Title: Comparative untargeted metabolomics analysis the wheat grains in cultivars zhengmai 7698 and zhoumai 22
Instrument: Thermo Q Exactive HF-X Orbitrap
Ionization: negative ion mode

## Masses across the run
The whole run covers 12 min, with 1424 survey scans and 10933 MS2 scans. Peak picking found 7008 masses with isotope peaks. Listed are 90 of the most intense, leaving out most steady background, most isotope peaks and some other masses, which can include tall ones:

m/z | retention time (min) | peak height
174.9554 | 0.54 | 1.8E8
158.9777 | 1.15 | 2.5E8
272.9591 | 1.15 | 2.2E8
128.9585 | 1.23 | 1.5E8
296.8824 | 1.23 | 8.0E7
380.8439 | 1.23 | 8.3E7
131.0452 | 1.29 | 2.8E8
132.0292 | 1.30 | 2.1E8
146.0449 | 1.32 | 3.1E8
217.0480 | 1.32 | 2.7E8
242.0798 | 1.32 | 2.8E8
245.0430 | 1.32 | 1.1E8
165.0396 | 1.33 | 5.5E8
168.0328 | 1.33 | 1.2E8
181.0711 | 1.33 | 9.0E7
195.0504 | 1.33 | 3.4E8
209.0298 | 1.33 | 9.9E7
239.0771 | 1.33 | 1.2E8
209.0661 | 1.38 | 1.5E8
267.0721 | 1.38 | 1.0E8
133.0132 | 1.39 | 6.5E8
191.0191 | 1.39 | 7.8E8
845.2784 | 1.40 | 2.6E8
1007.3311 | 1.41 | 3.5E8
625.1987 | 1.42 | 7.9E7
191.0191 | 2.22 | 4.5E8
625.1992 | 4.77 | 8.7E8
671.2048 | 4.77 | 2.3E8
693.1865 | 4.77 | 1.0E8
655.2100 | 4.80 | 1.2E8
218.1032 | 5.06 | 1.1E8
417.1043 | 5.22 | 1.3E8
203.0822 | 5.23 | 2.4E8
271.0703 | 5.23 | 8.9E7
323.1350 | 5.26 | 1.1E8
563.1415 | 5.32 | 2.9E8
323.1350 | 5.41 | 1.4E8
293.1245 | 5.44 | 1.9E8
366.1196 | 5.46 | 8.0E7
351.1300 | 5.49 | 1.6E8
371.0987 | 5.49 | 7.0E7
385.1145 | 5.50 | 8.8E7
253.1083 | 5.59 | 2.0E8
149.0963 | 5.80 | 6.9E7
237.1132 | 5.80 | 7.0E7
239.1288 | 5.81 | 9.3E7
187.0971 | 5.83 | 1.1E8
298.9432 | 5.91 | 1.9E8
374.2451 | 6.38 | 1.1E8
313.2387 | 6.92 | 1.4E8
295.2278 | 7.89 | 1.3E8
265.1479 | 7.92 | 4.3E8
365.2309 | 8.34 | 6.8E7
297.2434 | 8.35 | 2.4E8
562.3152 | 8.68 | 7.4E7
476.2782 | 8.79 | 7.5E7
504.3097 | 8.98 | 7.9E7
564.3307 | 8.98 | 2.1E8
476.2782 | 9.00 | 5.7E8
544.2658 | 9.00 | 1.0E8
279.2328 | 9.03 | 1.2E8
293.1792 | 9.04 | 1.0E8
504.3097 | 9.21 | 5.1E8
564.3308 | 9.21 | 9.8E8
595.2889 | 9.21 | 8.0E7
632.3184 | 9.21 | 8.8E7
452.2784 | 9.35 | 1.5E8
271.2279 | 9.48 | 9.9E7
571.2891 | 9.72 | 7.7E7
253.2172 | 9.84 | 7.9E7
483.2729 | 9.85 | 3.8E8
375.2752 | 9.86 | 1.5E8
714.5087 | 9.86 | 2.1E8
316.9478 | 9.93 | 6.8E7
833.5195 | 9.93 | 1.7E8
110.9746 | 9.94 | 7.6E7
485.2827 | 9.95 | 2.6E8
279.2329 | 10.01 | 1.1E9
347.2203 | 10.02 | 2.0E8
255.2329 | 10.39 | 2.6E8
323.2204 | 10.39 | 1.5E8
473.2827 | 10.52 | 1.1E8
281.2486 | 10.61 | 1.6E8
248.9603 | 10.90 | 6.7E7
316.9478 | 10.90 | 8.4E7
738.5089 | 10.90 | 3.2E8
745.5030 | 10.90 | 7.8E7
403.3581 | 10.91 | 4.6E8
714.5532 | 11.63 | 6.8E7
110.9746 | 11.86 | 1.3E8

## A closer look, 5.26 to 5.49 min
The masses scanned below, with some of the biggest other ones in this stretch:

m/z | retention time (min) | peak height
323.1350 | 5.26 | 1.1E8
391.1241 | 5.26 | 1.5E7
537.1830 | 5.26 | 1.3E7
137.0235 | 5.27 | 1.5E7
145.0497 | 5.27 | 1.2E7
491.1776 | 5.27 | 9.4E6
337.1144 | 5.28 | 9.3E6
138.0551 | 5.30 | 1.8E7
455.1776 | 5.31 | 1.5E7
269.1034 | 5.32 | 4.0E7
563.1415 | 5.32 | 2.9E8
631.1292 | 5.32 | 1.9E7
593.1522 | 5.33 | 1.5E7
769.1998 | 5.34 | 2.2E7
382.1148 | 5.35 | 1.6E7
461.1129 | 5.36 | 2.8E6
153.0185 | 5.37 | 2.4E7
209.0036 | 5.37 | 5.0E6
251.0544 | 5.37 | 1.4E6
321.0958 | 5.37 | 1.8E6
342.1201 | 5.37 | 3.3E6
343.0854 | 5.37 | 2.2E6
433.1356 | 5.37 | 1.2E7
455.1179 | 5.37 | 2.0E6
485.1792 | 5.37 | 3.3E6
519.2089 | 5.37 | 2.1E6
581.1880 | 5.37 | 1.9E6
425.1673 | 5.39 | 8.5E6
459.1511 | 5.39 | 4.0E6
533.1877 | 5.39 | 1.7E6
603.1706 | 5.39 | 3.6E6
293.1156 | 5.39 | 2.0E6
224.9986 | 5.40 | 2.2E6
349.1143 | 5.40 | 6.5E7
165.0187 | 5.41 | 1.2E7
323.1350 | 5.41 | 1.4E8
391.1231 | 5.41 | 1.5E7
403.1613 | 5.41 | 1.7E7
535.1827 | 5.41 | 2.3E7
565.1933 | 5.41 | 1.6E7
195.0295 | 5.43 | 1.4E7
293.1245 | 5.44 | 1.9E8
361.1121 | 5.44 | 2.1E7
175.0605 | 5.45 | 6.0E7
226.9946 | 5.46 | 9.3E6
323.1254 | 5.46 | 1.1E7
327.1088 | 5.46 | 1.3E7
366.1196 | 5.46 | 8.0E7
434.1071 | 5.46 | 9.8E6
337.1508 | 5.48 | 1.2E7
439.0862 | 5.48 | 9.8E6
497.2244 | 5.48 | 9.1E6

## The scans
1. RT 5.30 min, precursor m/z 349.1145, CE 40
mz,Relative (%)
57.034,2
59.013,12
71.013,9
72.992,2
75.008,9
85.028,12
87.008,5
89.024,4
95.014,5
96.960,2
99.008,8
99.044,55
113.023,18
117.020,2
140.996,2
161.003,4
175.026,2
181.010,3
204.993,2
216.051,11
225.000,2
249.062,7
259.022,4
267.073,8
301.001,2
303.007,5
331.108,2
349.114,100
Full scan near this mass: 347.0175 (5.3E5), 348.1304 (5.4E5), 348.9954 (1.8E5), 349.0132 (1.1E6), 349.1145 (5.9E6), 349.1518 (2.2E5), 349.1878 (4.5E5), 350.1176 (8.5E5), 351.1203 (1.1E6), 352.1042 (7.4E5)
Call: Assigned ions: 113.023 C5H5O3-, 99.044 C5H7O2-, 85.028 C4H5O2-, 59.013 C2H3O2-. C14H21O10-; most likely C14H22O10 as [M-H]-. No structure assigned.

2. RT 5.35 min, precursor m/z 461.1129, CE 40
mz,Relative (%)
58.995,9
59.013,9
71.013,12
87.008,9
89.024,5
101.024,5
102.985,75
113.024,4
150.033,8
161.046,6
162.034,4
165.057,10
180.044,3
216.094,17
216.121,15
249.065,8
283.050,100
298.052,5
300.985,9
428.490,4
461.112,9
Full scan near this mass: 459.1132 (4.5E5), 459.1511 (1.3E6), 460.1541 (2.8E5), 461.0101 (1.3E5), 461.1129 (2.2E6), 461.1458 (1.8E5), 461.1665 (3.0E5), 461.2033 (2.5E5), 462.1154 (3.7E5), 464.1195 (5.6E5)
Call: Ion formula probably C19H25O11S-. Another ion of the same compound would help confirm this.

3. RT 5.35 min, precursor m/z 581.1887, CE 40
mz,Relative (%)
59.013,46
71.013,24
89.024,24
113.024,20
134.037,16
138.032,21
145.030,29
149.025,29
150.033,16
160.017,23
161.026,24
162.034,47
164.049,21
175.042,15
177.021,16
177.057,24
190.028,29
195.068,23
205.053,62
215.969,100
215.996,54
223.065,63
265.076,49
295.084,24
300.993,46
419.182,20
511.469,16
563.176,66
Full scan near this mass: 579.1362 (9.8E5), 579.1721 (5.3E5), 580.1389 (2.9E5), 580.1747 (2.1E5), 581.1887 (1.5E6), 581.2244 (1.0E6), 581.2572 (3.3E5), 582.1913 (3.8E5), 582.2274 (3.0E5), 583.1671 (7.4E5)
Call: Mass differences fit H2O to 563.176. The ion is C27H33O14-. A better scan would help confirm this.

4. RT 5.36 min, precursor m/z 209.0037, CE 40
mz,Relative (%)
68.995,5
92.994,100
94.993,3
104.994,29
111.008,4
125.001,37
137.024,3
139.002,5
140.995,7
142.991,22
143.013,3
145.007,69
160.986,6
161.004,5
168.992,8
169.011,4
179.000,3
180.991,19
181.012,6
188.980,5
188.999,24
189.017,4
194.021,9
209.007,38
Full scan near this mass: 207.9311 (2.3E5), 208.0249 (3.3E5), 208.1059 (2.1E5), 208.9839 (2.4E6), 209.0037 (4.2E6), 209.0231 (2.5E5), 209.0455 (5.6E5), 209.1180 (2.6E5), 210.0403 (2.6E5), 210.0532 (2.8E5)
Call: Fragments: 145.007 C4H2F5-, 125.001 C4HF4-, 92.994 C3F3-. Ion formula probably C5H3F6O2-.

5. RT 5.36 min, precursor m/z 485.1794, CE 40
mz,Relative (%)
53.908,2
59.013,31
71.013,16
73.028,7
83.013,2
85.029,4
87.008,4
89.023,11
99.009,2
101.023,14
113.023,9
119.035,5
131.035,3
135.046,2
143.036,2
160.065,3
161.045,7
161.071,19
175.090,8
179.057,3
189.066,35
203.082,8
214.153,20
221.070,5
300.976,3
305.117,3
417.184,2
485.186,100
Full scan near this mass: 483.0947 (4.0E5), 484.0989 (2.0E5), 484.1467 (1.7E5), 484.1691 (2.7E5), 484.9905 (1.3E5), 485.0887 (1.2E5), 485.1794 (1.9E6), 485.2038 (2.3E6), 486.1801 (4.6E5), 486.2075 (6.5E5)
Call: Unassigned. The spectrum may be mixed.

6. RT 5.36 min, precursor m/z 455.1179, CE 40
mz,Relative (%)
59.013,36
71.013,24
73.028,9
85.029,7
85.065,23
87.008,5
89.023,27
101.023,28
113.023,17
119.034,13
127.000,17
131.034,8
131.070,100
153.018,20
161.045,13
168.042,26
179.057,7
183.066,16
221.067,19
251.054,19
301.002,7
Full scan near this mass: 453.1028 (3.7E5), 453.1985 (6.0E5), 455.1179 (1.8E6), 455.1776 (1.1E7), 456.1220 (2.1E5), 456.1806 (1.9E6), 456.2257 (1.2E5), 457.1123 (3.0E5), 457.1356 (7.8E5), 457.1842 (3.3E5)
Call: Formula candidates: C14H24N4O11P-, score 0.67. If right, neutral C14H25N4O11P, [M-H]-. The spectrum may be mixed.

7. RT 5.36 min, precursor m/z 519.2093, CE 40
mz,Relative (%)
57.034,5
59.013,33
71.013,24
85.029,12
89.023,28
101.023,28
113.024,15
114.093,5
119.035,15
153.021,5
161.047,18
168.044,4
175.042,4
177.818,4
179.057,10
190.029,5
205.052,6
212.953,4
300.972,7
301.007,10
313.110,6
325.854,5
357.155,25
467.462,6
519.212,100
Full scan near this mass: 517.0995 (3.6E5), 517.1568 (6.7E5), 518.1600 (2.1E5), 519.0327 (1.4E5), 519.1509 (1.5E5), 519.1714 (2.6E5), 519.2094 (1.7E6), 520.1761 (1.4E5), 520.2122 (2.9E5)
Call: Mass differences fit C6H10O5 to 357.155. Formula candidates: C24H31N4O9-, score 0.18.

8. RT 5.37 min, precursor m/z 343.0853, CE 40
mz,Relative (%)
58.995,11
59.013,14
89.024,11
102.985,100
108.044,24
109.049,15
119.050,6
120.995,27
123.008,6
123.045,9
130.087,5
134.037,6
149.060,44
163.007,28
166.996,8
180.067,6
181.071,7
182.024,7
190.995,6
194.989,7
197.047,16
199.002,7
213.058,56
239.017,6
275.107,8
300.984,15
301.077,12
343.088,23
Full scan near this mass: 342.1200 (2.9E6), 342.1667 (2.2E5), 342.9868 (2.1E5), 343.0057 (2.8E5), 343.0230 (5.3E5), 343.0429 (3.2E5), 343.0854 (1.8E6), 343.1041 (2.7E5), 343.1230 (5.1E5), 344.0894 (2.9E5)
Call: Unknown. The spectrum may be mixed.

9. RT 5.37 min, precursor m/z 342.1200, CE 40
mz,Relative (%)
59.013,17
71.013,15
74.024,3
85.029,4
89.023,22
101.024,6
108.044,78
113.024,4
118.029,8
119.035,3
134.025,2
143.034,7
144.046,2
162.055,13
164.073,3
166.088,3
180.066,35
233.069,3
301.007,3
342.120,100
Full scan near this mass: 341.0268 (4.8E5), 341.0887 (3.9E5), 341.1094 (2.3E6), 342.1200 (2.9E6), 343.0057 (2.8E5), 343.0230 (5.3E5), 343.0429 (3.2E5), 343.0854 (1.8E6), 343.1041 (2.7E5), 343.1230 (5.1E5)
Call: Mass differences fit C6H10O5 to 180.066, C6H12O6 to 162.055.

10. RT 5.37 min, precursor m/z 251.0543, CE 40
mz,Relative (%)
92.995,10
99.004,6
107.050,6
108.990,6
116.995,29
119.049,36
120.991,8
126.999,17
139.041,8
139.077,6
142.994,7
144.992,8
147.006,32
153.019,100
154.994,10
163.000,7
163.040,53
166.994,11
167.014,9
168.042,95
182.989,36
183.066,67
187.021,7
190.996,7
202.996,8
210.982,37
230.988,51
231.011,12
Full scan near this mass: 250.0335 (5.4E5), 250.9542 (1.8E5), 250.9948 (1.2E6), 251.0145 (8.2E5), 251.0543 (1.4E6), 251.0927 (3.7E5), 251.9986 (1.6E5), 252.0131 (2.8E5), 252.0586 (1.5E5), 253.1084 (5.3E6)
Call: Mass differences fit C5H8 to 182.989. The spectrum may be mixed.

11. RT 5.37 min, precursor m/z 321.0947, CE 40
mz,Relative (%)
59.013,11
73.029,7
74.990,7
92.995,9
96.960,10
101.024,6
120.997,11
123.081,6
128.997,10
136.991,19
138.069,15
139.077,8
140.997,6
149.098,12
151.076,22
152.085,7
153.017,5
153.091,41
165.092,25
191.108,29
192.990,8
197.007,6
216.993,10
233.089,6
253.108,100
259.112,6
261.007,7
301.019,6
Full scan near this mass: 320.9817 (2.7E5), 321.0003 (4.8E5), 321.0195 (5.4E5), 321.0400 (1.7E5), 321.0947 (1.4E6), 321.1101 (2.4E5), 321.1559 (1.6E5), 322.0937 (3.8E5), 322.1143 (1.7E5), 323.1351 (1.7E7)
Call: No confident match or formula. The spectrum may be mixed.

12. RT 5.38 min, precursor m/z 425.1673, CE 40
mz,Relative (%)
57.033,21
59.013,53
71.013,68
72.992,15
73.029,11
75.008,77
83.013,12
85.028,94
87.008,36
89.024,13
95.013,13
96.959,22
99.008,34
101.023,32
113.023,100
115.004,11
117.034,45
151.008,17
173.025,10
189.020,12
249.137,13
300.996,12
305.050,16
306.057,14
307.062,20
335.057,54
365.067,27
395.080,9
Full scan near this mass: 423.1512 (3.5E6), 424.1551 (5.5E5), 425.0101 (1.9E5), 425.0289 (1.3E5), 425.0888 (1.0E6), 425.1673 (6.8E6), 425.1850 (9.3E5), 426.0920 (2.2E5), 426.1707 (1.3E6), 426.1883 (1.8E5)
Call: Formula candidates: C18H25N4O8-, score 0.24. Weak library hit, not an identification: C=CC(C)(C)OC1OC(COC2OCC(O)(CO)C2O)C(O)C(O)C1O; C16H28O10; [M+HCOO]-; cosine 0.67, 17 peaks.

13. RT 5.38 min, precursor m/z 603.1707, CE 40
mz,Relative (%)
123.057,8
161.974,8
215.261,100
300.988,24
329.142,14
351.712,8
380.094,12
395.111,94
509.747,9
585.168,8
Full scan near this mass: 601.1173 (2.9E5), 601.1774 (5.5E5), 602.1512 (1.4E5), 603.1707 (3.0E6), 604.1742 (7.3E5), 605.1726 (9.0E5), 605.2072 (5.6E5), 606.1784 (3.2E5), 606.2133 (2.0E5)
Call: The ion is C27H32NaO14-. Another ion of the same compound would help confirm this. Much of the strong signal is not assigned to this ion.

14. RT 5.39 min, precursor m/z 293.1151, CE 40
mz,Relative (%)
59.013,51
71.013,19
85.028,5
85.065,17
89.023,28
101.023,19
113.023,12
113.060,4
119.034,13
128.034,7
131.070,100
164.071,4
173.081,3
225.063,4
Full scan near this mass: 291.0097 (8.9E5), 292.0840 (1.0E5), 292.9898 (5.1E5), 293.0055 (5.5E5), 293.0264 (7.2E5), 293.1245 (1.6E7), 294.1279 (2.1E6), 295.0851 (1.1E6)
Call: Unassigned. The spectrum may be mixed.

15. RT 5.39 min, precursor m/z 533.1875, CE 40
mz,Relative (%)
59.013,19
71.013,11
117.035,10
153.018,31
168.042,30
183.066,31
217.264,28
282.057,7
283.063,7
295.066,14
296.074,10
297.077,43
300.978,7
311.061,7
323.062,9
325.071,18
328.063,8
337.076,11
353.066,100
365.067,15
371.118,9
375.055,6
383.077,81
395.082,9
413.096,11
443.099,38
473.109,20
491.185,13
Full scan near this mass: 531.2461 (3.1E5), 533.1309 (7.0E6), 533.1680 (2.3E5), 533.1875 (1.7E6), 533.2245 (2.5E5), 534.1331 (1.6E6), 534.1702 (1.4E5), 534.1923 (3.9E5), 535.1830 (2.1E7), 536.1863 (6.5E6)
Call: Ion formula probably C23H33O14-. Another ion of the same compound would help confirm this. The spectrum may be mixed.

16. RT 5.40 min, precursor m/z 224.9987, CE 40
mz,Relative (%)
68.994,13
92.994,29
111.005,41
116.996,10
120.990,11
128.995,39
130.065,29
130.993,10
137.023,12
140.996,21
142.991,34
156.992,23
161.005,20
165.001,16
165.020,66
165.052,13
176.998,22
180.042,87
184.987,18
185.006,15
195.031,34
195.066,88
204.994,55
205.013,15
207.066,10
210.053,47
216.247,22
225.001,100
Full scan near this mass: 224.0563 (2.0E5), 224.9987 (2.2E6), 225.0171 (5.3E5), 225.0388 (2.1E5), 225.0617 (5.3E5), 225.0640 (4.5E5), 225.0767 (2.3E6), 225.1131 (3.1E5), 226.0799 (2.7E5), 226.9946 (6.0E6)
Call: Unknown. The spectrum may be mixed.

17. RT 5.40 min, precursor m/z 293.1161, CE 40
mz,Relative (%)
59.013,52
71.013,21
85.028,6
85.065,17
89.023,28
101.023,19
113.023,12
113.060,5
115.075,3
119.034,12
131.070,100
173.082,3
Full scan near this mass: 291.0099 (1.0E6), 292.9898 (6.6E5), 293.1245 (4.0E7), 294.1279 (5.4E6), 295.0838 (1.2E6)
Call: Unassigned. The spectrum may be mixed.

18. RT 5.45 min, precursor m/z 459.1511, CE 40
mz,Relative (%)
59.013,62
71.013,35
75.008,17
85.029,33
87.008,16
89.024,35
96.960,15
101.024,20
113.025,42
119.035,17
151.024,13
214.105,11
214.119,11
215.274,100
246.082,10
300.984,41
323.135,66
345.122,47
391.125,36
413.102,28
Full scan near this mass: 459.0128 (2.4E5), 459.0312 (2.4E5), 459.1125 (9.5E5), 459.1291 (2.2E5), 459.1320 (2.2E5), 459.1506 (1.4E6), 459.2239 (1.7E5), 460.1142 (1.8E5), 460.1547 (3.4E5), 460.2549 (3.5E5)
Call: Unknown. The spectrum may be mixed.

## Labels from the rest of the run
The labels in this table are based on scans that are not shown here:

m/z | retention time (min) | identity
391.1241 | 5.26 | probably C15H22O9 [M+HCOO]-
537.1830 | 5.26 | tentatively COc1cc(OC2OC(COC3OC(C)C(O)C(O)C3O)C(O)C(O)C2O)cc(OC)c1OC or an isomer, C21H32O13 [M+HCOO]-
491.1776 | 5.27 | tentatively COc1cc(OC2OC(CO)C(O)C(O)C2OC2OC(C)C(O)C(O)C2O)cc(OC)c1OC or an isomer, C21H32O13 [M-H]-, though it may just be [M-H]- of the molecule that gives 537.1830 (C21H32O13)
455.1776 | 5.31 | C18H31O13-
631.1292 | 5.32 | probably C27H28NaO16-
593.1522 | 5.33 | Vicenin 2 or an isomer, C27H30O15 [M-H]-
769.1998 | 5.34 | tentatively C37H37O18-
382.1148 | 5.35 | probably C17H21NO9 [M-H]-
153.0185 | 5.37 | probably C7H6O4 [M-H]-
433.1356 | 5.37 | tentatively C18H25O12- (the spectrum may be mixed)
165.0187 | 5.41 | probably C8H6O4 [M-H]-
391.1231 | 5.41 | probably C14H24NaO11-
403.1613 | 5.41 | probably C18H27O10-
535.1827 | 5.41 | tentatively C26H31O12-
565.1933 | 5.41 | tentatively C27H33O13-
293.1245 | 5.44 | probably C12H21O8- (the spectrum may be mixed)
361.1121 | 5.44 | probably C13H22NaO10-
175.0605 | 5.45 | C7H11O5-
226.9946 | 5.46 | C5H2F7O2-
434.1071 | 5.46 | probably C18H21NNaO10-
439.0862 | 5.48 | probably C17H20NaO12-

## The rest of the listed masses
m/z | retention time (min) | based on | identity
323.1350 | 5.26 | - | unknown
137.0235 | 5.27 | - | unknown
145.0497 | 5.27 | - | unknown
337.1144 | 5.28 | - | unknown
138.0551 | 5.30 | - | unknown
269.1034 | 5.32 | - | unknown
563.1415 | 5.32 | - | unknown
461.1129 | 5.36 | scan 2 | tentatively C19H25O11S-
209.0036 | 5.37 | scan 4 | tentatively C5H3F6O2-
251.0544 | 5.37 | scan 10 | unknown
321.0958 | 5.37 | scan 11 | unknown
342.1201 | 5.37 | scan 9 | unknown
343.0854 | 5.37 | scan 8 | unknown
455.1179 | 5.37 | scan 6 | unknown
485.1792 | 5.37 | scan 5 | unknown
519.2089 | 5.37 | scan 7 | unknown
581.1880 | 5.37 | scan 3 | probably C27H33O14-
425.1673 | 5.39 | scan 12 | unknown
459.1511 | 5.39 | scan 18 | unknown
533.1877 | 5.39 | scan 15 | tentatively C23H33O14- (the spectrum may be mixed)
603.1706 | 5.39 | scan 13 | probably C27H32NaO14- (the spectrum may be mixed)
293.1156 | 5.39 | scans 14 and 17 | unknown
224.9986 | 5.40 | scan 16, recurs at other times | unknown (perhaps background, or a peak's tail)
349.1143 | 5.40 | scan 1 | probably C14H22O10 [M-H]-
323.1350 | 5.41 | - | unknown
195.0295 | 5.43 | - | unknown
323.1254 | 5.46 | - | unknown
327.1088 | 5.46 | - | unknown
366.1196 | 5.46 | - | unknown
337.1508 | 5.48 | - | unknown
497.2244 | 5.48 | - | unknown